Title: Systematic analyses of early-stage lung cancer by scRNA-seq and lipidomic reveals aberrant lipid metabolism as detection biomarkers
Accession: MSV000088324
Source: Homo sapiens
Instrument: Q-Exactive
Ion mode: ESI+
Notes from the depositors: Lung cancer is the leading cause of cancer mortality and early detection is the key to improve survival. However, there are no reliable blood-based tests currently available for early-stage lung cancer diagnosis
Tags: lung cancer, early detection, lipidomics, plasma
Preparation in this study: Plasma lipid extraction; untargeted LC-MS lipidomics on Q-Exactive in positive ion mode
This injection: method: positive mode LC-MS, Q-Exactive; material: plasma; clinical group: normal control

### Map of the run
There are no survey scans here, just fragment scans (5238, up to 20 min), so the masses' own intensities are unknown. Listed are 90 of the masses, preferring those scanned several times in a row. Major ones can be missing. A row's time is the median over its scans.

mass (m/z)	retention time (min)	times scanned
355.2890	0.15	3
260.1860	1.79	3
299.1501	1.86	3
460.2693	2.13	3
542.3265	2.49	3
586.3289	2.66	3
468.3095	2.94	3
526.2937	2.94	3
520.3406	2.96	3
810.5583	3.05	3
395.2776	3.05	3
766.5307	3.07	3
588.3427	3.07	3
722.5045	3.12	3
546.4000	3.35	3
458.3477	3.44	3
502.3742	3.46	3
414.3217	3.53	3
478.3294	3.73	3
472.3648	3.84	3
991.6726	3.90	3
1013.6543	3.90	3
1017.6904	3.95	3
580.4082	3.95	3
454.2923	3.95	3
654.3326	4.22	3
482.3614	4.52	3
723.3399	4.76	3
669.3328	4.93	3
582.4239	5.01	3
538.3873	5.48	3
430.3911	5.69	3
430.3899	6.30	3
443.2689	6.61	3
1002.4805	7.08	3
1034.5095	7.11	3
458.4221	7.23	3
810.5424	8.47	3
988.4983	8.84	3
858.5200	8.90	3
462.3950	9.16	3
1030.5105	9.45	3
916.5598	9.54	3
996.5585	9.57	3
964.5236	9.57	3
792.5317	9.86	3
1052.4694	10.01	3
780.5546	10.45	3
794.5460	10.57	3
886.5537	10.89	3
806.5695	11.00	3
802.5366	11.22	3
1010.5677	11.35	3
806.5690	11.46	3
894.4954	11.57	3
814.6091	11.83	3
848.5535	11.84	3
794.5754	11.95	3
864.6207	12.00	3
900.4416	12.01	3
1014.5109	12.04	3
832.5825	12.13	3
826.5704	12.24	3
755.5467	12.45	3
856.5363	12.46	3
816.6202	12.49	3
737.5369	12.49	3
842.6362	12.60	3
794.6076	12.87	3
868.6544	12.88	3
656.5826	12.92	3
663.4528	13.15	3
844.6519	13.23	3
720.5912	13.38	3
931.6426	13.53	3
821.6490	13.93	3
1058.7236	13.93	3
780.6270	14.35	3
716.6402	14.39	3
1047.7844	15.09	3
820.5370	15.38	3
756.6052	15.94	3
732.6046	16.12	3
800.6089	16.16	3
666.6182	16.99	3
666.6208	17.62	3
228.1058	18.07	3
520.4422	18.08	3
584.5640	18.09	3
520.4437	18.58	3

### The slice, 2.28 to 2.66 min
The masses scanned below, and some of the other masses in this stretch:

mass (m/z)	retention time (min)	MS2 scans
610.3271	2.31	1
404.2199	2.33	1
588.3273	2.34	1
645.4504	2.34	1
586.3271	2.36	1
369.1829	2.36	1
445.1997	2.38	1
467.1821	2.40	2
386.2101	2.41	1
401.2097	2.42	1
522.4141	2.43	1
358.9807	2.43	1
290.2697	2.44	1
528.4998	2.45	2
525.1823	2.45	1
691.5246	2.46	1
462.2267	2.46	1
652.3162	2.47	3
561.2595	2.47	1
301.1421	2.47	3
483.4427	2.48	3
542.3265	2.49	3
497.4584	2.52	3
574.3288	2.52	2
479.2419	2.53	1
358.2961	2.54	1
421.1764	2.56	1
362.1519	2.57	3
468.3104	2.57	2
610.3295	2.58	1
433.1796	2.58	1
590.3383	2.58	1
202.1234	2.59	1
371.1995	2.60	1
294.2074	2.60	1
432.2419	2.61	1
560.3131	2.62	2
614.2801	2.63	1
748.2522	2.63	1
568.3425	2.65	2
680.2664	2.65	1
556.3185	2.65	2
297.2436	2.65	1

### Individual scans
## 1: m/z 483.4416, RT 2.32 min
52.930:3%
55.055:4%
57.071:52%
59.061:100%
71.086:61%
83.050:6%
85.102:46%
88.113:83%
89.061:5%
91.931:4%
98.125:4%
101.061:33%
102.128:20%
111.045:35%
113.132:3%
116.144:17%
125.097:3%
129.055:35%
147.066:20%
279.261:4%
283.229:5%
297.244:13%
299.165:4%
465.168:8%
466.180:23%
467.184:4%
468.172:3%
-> Likely formula C30H58O4 ([M+H]+, ion C30H59O4+). (p = 0.85). Likely class: Fatty Acyls. A better scan would help confirm this.
Peaks: 57.071 C4H9+; 71.086 C5H11+; 83.050 C5H7O+; 85.102 C6H13+; 101.061 C5H9O2+; 111.045 C6H7O2+; 129.055 C6H9O3+; 147.066 C6H11O4+; 283.229 C17H31O3+; 297.244 C18H33O3+ (loss of C12H26O)

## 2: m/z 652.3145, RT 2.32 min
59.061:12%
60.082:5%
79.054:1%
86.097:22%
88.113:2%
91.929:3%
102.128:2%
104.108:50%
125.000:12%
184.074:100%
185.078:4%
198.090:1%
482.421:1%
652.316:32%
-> Small ions: 104.108 C5H14NO+, 86.097 C5H12N+, 60.082 C3H10N+, 59.061 C2H7N2+.

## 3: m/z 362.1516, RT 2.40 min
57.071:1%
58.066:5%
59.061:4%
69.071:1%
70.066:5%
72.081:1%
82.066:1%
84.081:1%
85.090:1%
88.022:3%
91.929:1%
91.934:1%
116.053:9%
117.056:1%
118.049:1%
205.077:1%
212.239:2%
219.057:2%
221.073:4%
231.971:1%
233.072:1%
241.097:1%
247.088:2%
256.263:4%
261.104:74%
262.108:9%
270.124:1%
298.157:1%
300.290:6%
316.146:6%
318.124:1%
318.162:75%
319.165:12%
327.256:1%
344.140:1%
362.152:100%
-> Tentative: Levofloxacin (C18H20FN3O4, [M+H]+), CC1COc2c(N3CCN(C)CC3)c(F)cc3c(=O)c(C(=O)O)cn1c23, or a close isomer. Belongs to Organoheterocyclic compounds > Quinolines and derivatives.
Peaks: 58.066 C3H8N+; 70.066 C4H8N+; 72.081 C4H10N+; 84.081 C5H10N+; 205.077 C11H10FN2O+ (loss of C7H11NO3); 219.057 C11H8FN2O2+ (loss of C7H13NO2); 221.073 C11H10FN2O2+ (loss of C7H11NO2); 316.146 C17H19FN3O2+ (loss of CH2O2); 318.162 C17H21FN3O2+ (loss of CO2); 362.152 C18H21FN3O4+ precursor

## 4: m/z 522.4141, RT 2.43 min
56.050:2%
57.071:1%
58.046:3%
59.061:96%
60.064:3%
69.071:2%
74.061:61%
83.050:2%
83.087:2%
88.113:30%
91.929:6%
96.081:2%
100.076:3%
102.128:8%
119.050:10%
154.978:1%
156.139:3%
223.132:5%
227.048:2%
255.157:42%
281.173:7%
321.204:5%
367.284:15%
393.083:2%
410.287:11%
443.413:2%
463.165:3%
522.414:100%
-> Small ions: 102.128 C6H16N+, 88.113 C5H14N+, 74.061 C3H8NO+, 59.061 C2H7N2+.

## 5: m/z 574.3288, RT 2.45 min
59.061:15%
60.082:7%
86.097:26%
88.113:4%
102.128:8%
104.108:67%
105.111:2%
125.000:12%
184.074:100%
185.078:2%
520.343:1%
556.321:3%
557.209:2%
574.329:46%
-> Ion formula probably C26H54ClNO8P+. A better scan would help confirm this. (p = 0.88).
Peaks: 60.082 C3H10N+; 86.097 C5H12N+; 88.113 C5H14N+; 102.128 C6H16N+; 104.108 C5H14NO+; 574.329 C26H54ClNO8P+ precursor
Candidates for C26H54ClNO8P [M]+, with the chance of each: CCCCCCCCC(O)C(Cl)CCCCCCCC(=O)OC(CO)CO[P+]([O-])(O)OCC[N+](C)(C)C, p=0.12; other, p=0.88

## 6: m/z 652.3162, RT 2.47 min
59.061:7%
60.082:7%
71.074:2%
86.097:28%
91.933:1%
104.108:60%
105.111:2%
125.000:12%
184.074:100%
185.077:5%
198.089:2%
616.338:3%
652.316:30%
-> Small ions: 104.108 C5H14NO+, 86.097 C5H12N+, 60.082 C3H10N+, 59.061 C2H7N2+.

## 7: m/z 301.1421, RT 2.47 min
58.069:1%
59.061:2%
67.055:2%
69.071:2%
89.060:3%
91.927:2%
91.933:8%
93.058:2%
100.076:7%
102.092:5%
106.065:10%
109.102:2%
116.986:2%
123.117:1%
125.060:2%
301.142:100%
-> Small ions: 109.102 C8H13+, 89.060 C4H9O2+, 69.071 C5H9+, 67.055 C5H7+, 59.061 C2H7N2+.

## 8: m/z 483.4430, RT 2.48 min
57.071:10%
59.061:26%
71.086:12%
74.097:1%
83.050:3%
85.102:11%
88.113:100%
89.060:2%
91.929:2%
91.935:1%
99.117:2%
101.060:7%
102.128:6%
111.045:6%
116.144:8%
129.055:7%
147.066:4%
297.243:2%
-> Ion formula probably C30H59O4+. A better scan would help confirm this. Much of the strong signal is not assigned to this ion.

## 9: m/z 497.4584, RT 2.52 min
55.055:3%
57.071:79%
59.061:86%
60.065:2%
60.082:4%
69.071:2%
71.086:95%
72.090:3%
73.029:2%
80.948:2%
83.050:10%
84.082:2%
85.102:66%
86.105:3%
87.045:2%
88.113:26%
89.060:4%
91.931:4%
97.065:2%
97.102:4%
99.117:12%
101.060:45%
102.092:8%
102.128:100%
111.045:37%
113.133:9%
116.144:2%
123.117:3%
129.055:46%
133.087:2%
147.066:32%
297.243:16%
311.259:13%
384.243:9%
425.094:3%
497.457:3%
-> Composition C31H61O4+; not identified further. (p = 0.98). Likely class: Fatty Acyls.
Peaks: 57.071 C4H9+; 71.086 C5H11+; 83.050 C5H7O+; 85.102 C6H13+; 99.117 C7H15+; 101.060 C5H9O2+; 111.045 C6H7O2+; 113.133 C8H17+; 129.055 C6H9O3+; 147.066 C6H11O4+; 297.243 C18H33O3+; 311.259 C19H35O3+ (loss of C12H26O); 497.457 C31H61O4+ precursor

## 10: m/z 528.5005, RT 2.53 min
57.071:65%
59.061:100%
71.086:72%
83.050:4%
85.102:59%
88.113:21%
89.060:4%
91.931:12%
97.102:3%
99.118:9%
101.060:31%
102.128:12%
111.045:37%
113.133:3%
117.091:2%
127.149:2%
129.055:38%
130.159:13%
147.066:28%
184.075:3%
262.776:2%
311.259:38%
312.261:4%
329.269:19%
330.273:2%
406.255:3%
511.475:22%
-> Composition C32H66NO4+; not identified further. (p = 0.95).
Peaks: 57.071 C4H9+; 71.086 C5H11+; 83.050 C5H7O+; 85.102 C6H13+; 99.118 C7H15+; 101.060 C5H9O2+; 111.045 C6H7O2+; 129.055 C6H9O3+; 147.066 C6H11O4+; 329.269 C19H37O4+ (loss of C13H29N); 511.475 C32H63O4+ (loss of NH3)

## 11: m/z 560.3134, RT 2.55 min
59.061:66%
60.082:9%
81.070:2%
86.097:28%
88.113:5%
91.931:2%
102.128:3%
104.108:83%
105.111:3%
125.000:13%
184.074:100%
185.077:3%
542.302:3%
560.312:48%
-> Small ions: 104.108 C5H14NO+, 86.097 C5H12N+, 60.082 C3H10N+, 59.061 C2H7N2+. Tentative formulas, best first: C33H42N3O5+, score 0.21.

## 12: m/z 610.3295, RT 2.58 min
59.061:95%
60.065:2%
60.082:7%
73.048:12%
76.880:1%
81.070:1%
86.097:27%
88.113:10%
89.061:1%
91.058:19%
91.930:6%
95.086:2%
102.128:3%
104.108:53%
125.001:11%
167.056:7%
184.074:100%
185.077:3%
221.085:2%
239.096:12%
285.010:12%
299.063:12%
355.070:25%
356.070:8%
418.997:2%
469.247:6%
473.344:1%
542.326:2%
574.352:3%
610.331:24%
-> Small ions: 104.108 C5H14NO+, 88.113 C5H14N+, 86.097 C5H12N+, 60.082 C3H10N+, 59.061 C2H7N2+.

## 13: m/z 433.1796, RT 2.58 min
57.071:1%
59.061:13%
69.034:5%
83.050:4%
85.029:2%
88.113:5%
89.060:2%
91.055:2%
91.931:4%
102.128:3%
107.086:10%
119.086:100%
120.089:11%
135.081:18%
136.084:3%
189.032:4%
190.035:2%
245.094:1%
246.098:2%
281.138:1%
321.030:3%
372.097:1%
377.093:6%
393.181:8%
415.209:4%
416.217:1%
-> Small ions: 119.086 C9H11+, 107.086 C8H11+, 59.061 C2H7N2+. Tentative formulas, best first: C22H29N2O5S+, score 0.18.

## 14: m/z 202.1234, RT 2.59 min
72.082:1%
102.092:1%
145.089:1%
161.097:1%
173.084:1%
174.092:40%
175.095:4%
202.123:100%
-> [M+H]+ of C13H15NO; best candidate, uncertain: 6-ethoxy-2,4-dimethylquinoline, CCOc1ccc2nc(C)cc(C)c2c1. (p = 0.66).
Peaks: 174.092 C11H12NO+ (loss of C2H4); 202.123 C13H16NO+ precursor
Candidates for C13H15NO [M+H]+, with the chance of each: 6-ethoxy-2,4-dimethylquinoline, CCOc1ccc2nc(C)cc(C)c2c1, p=0.66; other, p=0.34

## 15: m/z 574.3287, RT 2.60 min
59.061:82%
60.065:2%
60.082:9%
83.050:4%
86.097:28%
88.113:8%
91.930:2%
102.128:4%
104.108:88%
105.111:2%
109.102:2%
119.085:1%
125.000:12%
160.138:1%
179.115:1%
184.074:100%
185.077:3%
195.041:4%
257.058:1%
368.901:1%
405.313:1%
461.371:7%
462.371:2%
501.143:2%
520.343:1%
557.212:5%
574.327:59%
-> Ion formula probably C26H54ClNO8P+. A better scan would help confirm this. (p = 0.88).
Peaks: 60.082 C3H10N+; 83.050 C5H7O+; 86.097 C5H12N+; 88.113 C5H14N+; 102.128 C6H16N+; 104.108 C5H14NO+; 195.041 C6H12O5P+; 574.327 C26H54ClNO8P+ precursor
Candidates for C26H54ClNO8P [M]+, with the chance of each: CCCCCCCCC(O)C(Cl)CCCCCCCC(=O)OC(CO)CO[P+]([O-])(O)OCC[N+](C)(C)C, p=0.12; other, p=0.88

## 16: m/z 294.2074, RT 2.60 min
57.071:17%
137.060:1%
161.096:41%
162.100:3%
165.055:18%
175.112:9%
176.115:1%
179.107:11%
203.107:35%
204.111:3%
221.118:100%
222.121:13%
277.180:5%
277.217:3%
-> Composition C17H28NO3+; not identified further. (p = 1.00). Likely class: Benzene and substituted derivatives.
Peaks: 57.071 C4H9+; 161.096 C11H13O+ (loss of C6H15NO2); 165.055 C9H9O3+ (loss of C8H19N); 175.112 C12H15O+ (loss of C5H13NO2); 179.107 C11H15O2+ (loss of C6H13NO); 221.118 C13H17O3+ (loss of C4H11N); 277.180 C17H25O3+ (loss of NH3)

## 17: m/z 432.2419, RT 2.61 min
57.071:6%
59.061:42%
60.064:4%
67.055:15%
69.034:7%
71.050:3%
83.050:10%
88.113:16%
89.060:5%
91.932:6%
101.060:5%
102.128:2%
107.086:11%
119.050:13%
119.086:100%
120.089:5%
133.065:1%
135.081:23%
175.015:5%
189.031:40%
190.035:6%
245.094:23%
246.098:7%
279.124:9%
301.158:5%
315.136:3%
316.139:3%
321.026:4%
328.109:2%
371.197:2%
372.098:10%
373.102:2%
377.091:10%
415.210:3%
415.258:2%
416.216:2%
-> Small ions: 119.086 C9H11+, 107.086 C8H11+, 88.113 C5H14N+, 67.055 C5H7+, 59.061 C2H7N2+, 57.071 C4H9+.

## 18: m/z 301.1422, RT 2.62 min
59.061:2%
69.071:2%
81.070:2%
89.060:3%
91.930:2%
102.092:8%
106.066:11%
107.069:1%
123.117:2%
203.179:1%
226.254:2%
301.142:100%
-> Small ions: 106.066 C7H8N+, 89.060 C4H9O2+, 81.070 C6H9+, 69.071 C5H9+, 59.061 C2H7N2+. Tentative formulas, best first: C14H17N6O2+, score 0.10.

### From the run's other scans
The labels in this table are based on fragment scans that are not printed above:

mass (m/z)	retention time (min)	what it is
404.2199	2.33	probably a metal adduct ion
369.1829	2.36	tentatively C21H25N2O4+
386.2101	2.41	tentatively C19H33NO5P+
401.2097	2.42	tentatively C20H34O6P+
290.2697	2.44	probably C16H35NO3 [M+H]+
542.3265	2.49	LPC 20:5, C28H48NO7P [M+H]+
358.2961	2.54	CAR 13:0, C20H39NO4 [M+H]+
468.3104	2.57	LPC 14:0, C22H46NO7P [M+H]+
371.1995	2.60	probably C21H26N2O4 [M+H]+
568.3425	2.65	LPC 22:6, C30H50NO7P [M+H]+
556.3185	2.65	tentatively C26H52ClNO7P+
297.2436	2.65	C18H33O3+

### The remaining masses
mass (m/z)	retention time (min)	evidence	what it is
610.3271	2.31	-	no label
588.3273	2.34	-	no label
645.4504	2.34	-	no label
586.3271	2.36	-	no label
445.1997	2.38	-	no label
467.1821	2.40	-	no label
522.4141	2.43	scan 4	no label
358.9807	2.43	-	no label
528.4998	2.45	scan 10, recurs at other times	C32H66NO4+ (perhaps background, or a peak's tail)
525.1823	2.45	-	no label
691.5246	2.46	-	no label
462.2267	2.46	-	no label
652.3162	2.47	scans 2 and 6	no label
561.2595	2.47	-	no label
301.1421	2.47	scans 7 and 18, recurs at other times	no label (perhaps background, or a peak's tail)
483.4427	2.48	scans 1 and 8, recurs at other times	probably C30H58O4 [M+H]+ (perhaps background, or a peak's tail)
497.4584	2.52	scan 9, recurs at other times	C31H61O4+ (perhaps background, or a peak's tail)
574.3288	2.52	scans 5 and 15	tentatively C26H54ClNO8P+
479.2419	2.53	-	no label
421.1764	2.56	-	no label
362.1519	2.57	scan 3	tentatively Levofloxacin or an isomer, C18H20FN3O4 [M+H]+
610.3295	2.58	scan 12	no label
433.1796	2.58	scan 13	no label
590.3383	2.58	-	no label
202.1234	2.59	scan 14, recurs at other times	tentatively 6-ethoxy-2,4-dimethylquinoline, C13H15NO [M+H]+ (perhaps background, or a peak's tail)
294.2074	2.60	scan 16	C17H28NO3+
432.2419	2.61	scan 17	no label
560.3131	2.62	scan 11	no label
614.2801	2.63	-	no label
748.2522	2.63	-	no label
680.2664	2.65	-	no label